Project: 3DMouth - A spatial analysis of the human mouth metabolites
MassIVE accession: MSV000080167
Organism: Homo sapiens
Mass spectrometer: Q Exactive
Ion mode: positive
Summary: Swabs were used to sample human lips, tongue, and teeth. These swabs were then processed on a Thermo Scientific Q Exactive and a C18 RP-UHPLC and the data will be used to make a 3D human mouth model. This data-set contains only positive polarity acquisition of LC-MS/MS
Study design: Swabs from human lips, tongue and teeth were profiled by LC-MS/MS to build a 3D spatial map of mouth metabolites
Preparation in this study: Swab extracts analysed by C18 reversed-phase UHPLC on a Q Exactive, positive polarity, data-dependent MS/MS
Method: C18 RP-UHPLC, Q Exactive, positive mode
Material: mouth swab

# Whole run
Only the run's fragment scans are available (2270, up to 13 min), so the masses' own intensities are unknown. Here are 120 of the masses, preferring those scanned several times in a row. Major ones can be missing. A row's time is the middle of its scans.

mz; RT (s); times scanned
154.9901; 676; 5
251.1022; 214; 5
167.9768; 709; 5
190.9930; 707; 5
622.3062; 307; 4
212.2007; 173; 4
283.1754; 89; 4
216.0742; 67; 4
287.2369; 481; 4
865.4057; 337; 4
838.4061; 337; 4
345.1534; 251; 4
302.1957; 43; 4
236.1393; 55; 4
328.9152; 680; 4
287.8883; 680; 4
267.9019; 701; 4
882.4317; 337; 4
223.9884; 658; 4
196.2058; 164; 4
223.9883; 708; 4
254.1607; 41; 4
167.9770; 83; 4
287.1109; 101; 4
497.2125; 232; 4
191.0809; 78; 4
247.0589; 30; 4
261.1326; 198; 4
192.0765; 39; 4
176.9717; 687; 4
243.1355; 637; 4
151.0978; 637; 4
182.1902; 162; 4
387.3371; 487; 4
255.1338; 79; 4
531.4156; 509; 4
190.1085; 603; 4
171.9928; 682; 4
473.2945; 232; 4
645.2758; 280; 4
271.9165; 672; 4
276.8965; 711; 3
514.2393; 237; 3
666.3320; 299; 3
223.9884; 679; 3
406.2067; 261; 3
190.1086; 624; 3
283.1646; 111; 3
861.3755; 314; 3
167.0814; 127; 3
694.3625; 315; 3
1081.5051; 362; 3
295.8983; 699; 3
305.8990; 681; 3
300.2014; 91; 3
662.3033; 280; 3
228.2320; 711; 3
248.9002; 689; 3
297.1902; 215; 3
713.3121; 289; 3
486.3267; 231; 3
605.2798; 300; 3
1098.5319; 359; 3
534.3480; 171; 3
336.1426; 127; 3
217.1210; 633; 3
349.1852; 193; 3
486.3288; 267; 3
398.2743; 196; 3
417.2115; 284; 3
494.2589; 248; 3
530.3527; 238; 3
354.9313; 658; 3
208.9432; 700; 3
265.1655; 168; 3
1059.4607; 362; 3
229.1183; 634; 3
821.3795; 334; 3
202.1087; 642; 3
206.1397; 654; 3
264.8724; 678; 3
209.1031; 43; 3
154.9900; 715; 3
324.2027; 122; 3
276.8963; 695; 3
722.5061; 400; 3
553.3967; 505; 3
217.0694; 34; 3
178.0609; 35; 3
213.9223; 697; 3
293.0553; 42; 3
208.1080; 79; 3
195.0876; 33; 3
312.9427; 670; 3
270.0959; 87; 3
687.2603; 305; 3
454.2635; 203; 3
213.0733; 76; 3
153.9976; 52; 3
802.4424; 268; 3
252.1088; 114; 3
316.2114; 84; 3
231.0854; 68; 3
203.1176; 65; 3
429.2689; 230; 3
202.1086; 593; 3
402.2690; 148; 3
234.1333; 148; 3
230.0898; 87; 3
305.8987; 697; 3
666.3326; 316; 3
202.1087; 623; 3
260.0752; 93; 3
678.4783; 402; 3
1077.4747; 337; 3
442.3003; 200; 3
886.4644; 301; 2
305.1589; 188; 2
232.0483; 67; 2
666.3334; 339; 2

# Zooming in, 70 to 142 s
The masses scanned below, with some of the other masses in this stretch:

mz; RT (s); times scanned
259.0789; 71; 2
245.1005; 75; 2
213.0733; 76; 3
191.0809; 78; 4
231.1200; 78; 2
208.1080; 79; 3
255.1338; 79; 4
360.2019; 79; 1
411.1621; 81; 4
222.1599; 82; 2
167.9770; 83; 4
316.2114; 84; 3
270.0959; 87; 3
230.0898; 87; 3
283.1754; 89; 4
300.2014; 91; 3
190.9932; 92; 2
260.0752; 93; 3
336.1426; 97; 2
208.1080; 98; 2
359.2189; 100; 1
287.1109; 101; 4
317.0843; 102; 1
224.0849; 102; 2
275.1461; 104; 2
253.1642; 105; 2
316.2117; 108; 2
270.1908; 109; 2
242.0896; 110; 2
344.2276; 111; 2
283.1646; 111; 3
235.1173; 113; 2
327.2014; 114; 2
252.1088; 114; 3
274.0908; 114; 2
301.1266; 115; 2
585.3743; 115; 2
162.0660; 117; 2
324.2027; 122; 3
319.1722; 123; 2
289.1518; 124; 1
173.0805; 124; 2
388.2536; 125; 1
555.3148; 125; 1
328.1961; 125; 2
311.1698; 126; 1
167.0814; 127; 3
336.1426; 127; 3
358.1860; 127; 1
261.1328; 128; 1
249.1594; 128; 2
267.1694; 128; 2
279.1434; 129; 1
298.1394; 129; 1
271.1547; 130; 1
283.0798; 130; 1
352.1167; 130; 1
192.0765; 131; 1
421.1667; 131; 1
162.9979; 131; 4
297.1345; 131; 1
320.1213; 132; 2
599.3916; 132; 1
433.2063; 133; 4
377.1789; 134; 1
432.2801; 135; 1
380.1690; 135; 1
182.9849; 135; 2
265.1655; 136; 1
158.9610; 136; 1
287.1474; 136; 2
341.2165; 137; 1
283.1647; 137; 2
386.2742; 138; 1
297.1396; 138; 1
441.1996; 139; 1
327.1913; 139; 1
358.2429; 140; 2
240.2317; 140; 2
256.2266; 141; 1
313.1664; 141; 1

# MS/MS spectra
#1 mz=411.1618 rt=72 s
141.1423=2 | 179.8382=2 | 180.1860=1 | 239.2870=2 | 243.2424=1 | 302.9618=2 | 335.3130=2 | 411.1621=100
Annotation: Best ion formula, uncertain: C18H28NaO9+. Another ion of the same compound would help confirm this.

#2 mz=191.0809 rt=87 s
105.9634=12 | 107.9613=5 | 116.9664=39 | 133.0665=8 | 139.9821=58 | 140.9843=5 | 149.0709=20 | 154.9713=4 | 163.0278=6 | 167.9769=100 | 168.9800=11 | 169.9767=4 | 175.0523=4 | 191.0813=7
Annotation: Reads as inorganic or metal-containing ion. A better scan would help confirm this. Estimated probability 0.78.

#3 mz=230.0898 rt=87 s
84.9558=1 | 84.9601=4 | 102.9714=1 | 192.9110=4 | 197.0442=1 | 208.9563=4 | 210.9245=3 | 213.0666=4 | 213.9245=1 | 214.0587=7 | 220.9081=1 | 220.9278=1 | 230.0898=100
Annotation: The ion is C10H13N3NaO2+. Another ion of the same compound would help confirm this.

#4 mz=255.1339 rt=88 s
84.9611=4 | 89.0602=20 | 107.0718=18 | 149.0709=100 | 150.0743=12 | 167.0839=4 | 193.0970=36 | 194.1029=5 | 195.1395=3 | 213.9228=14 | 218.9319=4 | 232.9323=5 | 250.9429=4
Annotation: Assigned ions: 193.0970 C10H13N2O2+, 149.0709 C8H9N2O+, 89.0602 C4H9O2+. Tentatively Cc1ccc(NC(=O)OCCOCCO)cc1N or a related isomer (C12H18N2O4, [M+H]+). Estimated probability 0.51.
Candidates for C12H18N2O4 [M+H]+, with the chance of each:
Cc1ccc(NC(=O)OCCOCCO)cc1N: 0.39
Cc1ccc(N)cc1NC(=O)OCCOCCO: 0.21
Cc1c(N)cccc1NC(=O)OCCOCCO: 0.15
not listed: 0.25

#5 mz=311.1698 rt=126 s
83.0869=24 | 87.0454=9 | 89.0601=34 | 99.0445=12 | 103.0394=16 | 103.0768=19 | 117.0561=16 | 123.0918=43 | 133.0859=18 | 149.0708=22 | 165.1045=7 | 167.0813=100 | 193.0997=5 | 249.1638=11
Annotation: Best ion formula, uncertain: C13H27O8+. Some main peaks are unassigned, so the spectrum may be mixed.

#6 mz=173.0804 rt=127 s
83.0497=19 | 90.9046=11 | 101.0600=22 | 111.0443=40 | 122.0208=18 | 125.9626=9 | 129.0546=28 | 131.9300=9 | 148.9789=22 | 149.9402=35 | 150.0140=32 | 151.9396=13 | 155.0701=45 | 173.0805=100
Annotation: The ion is C8H13O4+. Possibly formed in the source.

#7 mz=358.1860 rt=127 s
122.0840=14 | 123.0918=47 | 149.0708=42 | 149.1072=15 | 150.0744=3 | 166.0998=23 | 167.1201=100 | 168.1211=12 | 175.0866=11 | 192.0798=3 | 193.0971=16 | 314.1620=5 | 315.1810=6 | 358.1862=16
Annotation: Assigned product ions: 315.1810 C17H23N4O2+, 193.0971 C10H13N2O2+, 175.0866 C10H11N2O+, 149.1072 C9H13N2+, 149.0708 C8H9N2O+, 123.0918 C7H11N2+. Likely formula C18H23N5O3 ([M+H]+, ion C18H24N5O3+). Estimated probability 0.87.

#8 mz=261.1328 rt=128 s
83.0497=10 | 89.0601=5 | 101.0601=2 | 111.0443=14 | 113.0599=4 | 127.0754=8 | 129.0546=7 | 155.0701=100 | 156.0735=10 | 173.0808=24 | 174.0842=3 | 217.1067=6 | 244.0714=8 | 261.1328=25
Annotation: Fragment formulas: 173.0808 C8H13O4+, 111.0443 C6H7O2+. Best ion formula, uncertain: C12H21O6+. Estimated probability 0.60.
Candidates for C12H20O6 [M+H]+, with the chance of each:
1,4,7,10-tetraoxacyclohexadecane-11,16-dione, O=C1CCCCC(=O)OCCOCCOCCO1: 0.48
not listed: 0.52

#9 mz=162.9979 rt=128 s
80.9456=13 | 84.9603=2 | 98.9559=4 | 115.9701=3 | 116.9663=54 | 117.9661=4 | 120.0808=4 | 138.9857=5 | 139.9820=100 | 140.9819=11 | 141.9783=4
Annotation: Reads as inorganic or metal-containing ion. Estimated probability 0.80.

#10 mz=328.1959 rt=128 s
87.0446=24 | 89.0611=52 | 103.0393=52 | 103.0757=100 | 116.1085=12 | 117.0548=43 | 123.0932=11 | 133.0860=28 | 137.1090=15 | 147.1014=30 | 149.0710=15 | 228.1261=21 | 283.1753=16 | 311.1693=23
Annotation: Neutral losses: NH3 to 311.1693, CH3NO to 283.1753. Fragment formulas: 117.0548 C5H9O3+, 103.0757 C5H11O2+, 103.0393 C4H7O3+, 89.0611 C4H9O2+. Likely formula C13H26O8 ([M+NH4]+, ion C13H30NO8+). Estimated probability 0.81.

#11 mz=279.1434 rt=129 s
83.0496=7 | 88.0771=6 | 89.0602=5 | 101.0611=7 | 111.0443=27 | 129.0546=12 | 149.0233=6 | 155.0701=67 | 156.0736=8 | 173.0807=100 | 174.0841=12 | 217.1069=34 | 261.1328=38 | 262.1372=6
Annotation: Neutral losses: H2O to 261.1328. Assigned product ions: 261.1328 C12H21O6+, 217.1069 C10H17O5+, 173.0807 C8H13O4+, 111.0443 C6H7O2+. Tentatively O=C(CCCCC(=O)OCCOCCO)OCCO or a related isomer (C12H22O7, [M+H]+). Estimated probability 0.52. Class: Fatty Acyls.
Candidates for C12H22O7 [M+H]+, with the chance of each:
O=C(CCCCC(=O)OCCOCCO)OCCO: 0.27
6-[2-[2-(2-hydroxyethoxy)ethoxy]ethoxy]-6-oxohexanoic acid, O=C(O)CCCCC(=O)OCCOCCOCCO: 0.03
not listed: 0.70

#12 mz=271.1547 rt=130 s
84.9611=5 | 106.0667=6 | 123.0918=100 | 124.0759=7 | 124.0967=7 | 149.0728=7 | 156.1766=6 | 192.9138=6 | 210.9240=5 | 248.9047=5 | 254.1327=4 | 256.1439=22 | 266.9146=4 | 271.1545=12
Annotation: Peaks explained: 149.0728 C8H9N2O+, 124.0759 C7H10NO+, 123.0918 C7H11N2+. Best ion formula, uncertain: C15H19N4O+. Estimated probability 0.54.
Candidates for C15H18N4O [M+H]+, with the chance of each:
1,3-bis(5-amino-2-methylphenyl)urea, Cc1ccc(N)cc1NC(=O)Nc1cc(N)ccc1C: 0.23
1,3-bis(3-amino-4-methylphenyl)urea, Cc1ccc(NC(=O)Nc2ccc(C)c(N)c2)cc1N: 0.07
not listed: 0.70

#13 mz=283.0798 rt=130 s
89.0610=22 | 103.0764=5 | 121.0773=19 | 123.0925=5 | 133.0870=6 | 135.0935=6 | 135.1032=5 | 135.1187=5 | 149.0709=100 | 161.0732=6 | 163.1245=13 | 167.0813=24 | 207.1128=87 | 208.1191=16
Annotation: Small ions: 89.0610 C4H9O2+. Often a marker: 89.0610 (polyethylene glycol unit); isomers are possible. No formula scored well. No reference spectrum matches.

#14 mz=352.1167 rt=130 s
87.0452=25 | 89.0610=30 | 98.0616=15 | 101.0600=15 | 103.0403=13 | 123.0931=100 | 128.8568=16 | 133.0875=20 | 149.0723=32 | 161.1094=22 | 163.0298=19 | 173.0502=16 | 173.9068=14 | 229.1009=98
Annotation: Small ions: 123.0931 C7H11N2+, 98.0616 C5H8NO+, 89.0610 C4H9O2+, 87.0452 C4H7O2+. Often a marker: 89.0610 (polyethylene glycol unit); isomers are possible. Formula candidates: C12H22N3O7S+, score 0.14; C14H19N5O4P+, score 0.11. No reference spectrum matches.

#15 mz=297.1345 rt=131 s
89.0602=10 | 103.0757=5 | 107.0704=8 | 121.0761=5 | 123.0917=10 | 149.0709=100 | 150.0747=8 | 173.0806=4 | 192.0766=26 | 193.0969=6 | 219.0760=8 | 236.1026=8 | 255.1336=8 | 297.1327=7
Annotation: Best ion formula, uncertain: C16H17N4O2+. Another ion of the same compound would help confirm this. Estimated probability 0.69.

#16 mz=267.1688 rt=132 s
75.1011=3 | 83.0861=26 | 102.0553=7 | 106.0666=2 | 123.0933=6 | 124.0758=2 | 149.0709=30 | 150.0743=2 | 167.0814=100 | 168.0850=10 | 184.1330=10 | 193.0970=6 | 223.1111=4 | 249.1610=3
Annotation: Peaks explained: 167.0814 C8H11N2O2+, 149.0709 C8H9N2O+. Best ion formula, uncertain: C14H23N2O3+. Estimated probability 0.86.

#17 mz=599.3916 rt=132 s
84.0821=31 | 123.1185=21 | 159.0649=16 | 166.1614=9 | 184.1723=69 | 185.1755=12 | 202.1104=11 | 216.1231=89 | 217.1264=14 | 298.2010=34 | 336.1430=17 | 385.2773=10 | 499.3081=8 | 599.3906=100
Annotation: Assigned ions: 298.2010 C16H28NO4+, 216.1231 C10H18NO4+, 84.0821 C5H10N+. Best ion formula, uncertain: C31H55N2O9+. Estimated probability 0.67.

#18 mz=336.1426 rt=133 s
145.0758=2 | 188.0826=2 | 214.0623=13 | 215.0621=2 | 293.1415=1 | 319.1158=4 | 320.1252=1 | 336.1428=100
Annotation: Neutral losses: NH3 to 319.1158. Assigned ions: 319.1158 C16H16N4NaO2+, 188.0826 C10H10N3O+, 145.0758 C9H9N2+. Likely formula C16H19N5O2 ([M+Na]+, ion C16H19N5NaO2+). Estimated probability 0.82.

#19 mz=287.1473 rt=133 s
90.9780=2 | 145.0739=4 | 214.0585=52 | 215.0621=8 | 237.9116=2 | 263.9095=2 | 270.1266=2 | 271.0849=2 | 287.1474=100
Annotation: Best ion formula, uncertain: C13H20N4NaO2+. Another ion of the same compound would help confirm this. Estimated probability 0.77.

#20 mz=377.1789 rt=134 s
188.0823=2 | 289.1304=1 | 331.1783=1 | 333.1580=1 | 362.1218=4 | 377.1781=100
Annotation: The ion is C15H30NaO9+. Another ion of the same compound would help confirm this.

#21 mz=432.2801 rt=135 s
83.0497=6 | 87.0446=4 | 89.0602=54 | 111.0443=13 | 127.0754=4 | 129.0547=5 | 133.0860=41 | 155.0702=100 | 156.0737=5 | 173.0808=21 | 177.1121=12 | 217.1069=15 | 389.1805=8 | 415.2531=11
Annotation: Neutral losses: NH3 to 415.2531. Fragment formulas: 217.1069 C10H17O5+, 173.0808 C8H13O4+, 89.0602 C4H9O2+. Tentatively Nonaethylene glycol, OCCOCCOCCOCCOCCOCCOCCOCCOCCO (C18H38O10, [M+NH4]+). Estimated probability 0.59.
Candidates for C18H38O10 [M+NH4]+, with the chance of each:
Nonaethylene glycol, OCCOCCOCCOCCOCCOCCOCCOCCOCCO: 0.59
not listed: 0.41

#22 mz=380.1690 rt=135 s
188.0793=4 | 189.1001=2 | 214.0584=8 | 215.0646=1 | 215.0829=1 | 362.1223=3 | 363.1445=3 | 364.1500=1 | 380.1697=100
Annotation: Neutral losses: NH3 to 363.1445. Likely formula C18H23N5O3 ([M+Na]+, ion C18H23N5NaO3+). Another ion of the same compound would help confirm this. Estimated probability 0.76.

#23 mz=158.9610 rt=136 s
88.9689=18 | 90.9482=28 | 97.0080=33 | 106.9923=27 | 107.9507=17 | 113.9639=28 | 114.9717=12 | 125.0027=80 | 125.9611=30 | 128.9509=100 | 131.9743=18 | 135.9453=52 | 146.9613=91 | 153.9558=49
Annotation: Reads as inorganic or metal-containing ion. Estimated probability 0.80.

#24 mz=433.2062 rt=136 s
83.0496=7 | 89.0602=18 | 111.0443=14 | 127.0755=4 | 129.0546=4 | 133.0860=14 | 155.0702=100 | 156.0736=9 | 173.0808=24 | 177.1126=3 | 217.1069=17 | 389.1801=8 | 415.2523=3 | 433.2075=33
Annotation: Tentatively 1,4,7,14,17,20-hexaoxacyclohexacosane-8,13,21,26-tetrone, O=C1CCCCC(=O)OCCOCCOC(=O)CCCCC(=O)OCCOCCO1 or a related isomer (C20H32O10, [M+H]+). Estimated probability 0.50.
Candidates for C20H32O10 [M+H]+, with the chance of each:
1,4,7,14,17,20-hexaoxacyclohexacosane-8,13,21,26-tetrone, O=C1CCCCC(=O)OCCOCCOC(=O)CCCCC(=O)OCCOCCO1: 0.33
not listed: 0.67

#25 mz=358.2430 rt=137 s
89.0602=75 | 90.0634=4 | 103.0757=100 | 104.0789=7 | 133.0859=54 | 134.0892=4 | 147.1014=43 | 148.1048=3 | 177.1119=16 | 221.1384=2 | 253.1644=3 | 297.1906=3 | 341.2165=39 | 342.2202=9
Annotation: Neutral losses: NH3 to 341.2165. Assigned product ions: 147.1014 C7H15O3+, 103.0757 C5H11O2+, 89.0602 C4H9O2+. [M+NH4]+ of C15H32O8, probably COCCOCCOCCOCCOCCOCCOCCO. Estimated probability 0.76. Class: Organooxygen compounds.
Candidates for C15H32O8 [M+NH4]+, with the chance of each:
COCCOCCOCCOCCOCCOCCOCCO: 0.76
not listed: 0.24

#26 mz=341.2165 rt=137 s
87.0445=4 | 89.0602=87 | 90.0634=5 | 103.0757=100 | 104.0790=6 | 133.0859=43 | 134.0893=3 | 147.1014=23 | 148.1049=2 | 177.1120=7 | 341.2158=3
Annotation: Assigned ions: 177.1120 C8H17O4+, 147.1014 C7H15O3+, 103.0757 C5H11O2+, 89.0602 C4H9O2+. Tentatively COCCOCCOCCOCCOCCOCCOCCO or a related isomer (C15H32O8, [M+H]+). Estimated probability 0.52. Class: Organooxygen compounds.
Candidates for C15H32O8 [M+H]+, with the chance of each:
COCCOCCOCCOCCOCCOCCOCCO: 0.41
not listed: 0.59

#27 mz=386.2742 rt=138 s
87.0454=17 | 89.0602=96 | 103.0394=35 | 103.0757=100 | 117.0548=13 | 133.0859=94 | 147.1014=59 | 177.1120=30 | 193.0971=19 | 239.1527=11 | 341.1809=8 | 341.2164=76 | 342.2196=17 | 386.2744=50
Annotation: Neutral losses: C2H7N to 341.2164. Best ion formula, uncertain: C17H40NO8+. Estimated probability 0.59.

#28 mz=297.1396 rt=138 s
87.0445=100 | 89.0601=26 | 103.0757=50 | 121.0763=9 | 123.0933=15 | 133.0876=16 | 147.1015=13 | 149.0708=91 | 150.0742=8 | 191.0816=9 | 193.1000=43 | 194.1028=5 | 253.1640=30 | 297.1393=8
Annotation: The ion at 149.0708 would be the monomer if this is a proton-bound dimer. Small ions: 123.0933 C7H11N2+, 89.0601 C4H9O2+, 87.0445 C4H7O2+. Often a marker: 89.0601 (polyethylene glycol unit); isomers are possible. No formula scored well. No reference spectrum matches.

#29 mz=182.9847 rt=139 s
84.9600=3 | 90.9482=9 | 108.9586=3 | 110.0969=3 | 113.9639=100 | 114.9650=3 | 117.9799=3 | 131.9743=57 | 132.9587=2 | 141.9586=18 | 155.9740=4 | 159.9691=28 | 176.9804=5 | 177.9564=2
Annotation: Reads as inorganic or metal-containing ion. Estimated probability 0.80.

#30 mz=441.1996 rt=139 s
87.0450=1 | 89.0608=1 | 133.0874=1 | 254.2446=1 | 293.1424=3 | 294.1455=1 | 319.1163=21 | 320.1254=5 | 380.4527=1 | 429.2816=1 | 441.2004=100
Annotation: Likely formula C23H26N6O2 ([M+Na]+, ion C23H26N6NaO2+). Estimated probability 0.88. Class: Benzene and substituted derivatives. Another ion of the same compound would help confirm this.

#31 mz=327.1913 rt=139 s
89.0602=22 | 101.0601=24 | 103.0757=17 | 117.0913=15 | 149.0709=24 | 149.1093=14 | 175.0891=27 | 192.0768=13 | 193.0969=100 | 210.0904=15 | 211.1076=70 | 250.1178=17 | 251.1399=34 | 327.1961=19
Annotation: Small ions: 89.0602 C4H9O2+. Often a marker: 89.0602 (polyethylene glycol unit); isomers are possible. Formula candidates: C16H27N2O5+, score 0.45. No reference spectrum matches.

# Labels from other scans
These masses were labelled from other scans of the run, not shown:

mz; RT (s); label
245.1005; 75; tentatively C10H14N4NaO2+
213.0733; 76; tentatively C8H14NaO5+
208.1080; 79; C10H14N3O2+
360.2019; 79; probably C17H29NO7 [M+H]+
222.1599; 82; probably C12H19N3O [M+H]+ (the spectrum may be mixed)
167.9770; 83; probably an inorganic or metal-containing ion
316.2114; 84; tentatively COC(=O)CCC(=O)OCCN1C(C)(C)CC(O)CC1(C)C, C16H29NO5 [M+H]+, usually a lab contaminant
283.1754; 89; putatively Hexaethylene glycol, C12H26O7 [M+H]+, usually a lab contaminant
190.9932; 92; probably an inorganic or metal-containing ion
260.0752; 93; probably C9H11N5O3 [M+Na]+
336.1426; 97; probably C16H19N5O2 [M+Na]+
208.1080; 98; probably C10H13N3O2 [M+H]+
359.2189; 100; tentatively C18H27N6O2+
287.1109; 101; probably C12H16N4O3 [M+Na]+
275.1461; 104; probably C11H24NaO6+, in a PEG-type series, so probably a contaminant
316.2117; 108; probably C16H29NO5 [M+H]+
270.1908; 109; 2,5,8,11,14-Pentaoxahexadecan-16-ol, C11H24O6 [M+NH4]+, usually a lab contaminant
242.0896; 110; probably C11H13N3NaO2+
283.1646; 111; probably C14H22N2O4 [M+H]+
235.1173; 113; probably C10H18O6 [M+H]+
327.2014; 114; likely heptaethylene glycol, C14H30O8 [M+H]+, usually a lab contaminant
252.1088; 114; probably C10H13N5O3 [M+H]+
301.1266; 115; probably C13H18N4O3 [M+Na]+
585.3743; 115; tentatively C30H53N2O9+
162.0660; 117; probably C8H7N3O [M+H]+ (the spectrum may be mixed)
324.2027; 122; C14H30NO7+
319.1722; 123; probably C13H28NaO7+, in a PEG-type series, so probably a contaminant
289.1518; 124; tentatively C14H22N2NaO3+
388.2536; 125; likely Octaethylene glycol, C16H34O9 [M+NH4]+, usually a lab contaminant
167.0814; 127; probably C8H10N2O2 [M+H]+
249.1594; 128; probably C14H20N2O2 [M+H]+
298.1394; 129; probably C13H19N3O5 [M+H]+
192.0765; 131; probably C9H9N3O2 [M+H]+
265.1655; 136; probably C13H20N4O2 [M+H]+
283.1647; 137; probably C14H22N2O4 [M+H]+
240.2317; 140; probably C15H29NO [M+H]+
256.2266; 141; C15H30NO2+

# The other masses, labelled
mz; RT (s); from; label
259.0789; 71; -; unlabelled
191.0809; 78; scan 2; probably an inorganic or metal-containing ion
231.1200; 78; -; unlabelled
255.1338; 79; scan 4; tentatively Cc1ccc(NC(=O)OCCOCCO)cc1N or an isomer, C12H18N2O4 [M+H]+
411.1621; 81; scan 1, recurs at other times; tentatively C18H28NaO9+ (perhaps background, or a peak's tail)
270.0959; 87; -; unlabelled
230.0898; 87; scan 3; probably C10H13N3NaO2+
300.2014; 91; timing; probably [M+NH4]+ of the molecule that gives 283.1754 (putatively Hexaethylene glycol), usually a lab contaminant
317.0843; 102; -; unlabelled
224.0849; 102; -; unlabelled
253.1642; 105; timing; probably [M+H]+ of the molecule that gives 270.1908 (2,5,8,11,14-Pentaoxahexadecan-16-ol), usually a lab contaminant
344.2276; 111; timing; probably [M+NH4]+ of the molecule that gives 327.2014 (likely heptaethylene glycol), usually a lab contaminant
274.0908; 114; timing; probably [M+Na]+ of the molecule that gives 252.1088 (C10H13N5O3)
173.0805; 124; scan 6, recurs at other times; probably C8H13O4+ (perhaps background, or a peak's tail)
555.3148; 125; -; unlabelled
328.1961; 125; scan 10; probably C13H26O8 [M+NH4]+
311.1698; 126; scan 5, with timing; probably [M+H]+ of the molecule that gives 328.1961 (C13H26O8)
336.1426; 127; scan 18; probably C16H19N5O2 [M+Na]+
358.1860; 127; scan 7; probably C18H23N5O3 [M+H]+
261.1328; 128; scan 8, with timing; probably [M+H-H2O]+ of the molecule that gives 279.1434 (tentatively O=C(CCCCC(=O)OCCOCCO)OCCO or an isomer), usually a lab contaminant
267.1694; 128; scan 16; tentatively C14H23N2O3+
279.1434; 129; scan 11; tentatively O=C(CCCCC(=O)OCCOCCO)OCCO or an isomer, C12H22O7 [M+H]+, usually a lab contaminant
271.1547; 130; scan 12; tentatively C15H19N4O+
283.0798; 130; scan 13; unlabelled
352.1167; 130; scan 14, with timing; probably [M+K]+ of the molecule that gives 336.1426 (C16H19N5O2)
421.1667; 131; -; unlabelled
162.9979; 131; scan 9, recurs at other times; probably an inorganic or metal-containing ion (perhaps background, or a peak's tail)
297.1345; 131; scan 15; tentatively C16H17N4O2+
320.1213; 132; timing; probably [M+Na]+ of the molecule that gives 298.1394 (C13H19N3O5)
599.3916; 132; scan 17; tentatively C31H55N2O9+
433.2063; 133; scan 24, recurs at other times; tentatively 1,4,7,14,17,20-hexaoxacyclohexacosane-8,13,21,26-tetrone or an isomer, C20H32O10 [M+H]+, usually a lab contaminant (perhaps background, or a peak's tail)
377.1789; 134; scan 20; probably C15H30NaO9+
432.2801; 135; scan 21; tentatively Nonaethylene glycol, C18H38O10 [M+NH4]+, usually a lab contaminant
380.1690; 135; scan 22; probably C18H23N5O3 [M+Na]+
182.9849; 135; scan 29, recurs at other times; probably an inorganic or metal-containing ion (perhaps background, or a peak's tail)
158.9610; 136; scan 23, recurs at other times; probably an inorganic or metal-containing ion (perhaps background, or a peak's tail)
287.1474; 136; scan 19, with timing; probably [M+Na]+ of the molecule that gives 265.1655 (C13H20N4O2)
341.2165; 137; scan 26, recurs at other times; tentatively COCCOCCOCCOCCOCCOCCOCCO or an isomer, C15H32O8 [M+H]+, usually a lab contaminant (perhaps background, or a peak's tail)
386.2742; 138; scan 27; tentatively C17H40NO8+
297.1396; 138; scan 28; unlabelled
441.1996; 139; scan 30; probably C23H26N6O2 [M+Na]+
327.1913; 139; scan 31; unlabelled
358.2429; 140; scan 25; likely COCCOCCOCCOCCOCCOCCOCCO, C15H32O8 [M+NH4]+, usually a lab contaminant
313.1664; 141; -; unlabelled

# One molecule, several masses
- At 89 s, 2 masses probably come from one molecule, putatively Hexaethylene glycol (C12H26O7), usually a lab contaminant: 283.1754 [M+H]+ and 300.2014 [M+NH4]+.
- At 109 s, 2 masses probably come from one molecule, 2,5,8,11,14-Pentaoxahexadecan-16-ol (C11H24O6), usually a lab contaminant: 270.1908 [M+NH4]+ and 253.1642 [M+H]+.
- At 114 s, 2 masses probably come from one molecule, likely heptaethylene glycol (C14H30O8), usually a lab contaminant: 327.2014 [M+H]+ and 344.2276 [M+NH4]+.
- At 114 s, 2 masses probably come from one molecule, C10H13N5O3: 252.1088 [M+H]+ and 274.0908 [M+Na]+.
- At 125 s, 2 masses probably come from one molecule, C13H26O8: 328.1961 [M+NH4]+ and 311.1698 [M+H]+.
- At 127 s, 2 masses probably come from one molecule, C16H19N5O2: 336.1426 [M+Na]+ and 352.1167 [M+K]+.
- At 129 s, 2 masses probably come from one molecule, tentatively O=C(CCCCC(=O)OCCOCCO)OCCO or an isomer (C12H22O7), usually a lab contaminant: 279.1434 [M+H]+ and 261.1328 [M+H-H2O]+.
- At 129 s, 2 masses probably come from one molecule, C13H19N3O5: 298.1394 [M+H]+ and 320.1213 [M+Na]+.
- At 136 s, 2 masses probably come from one molecule, C13H20N4O2: 265.1655 [M+H]+ and 287.1474 [M+Na]+.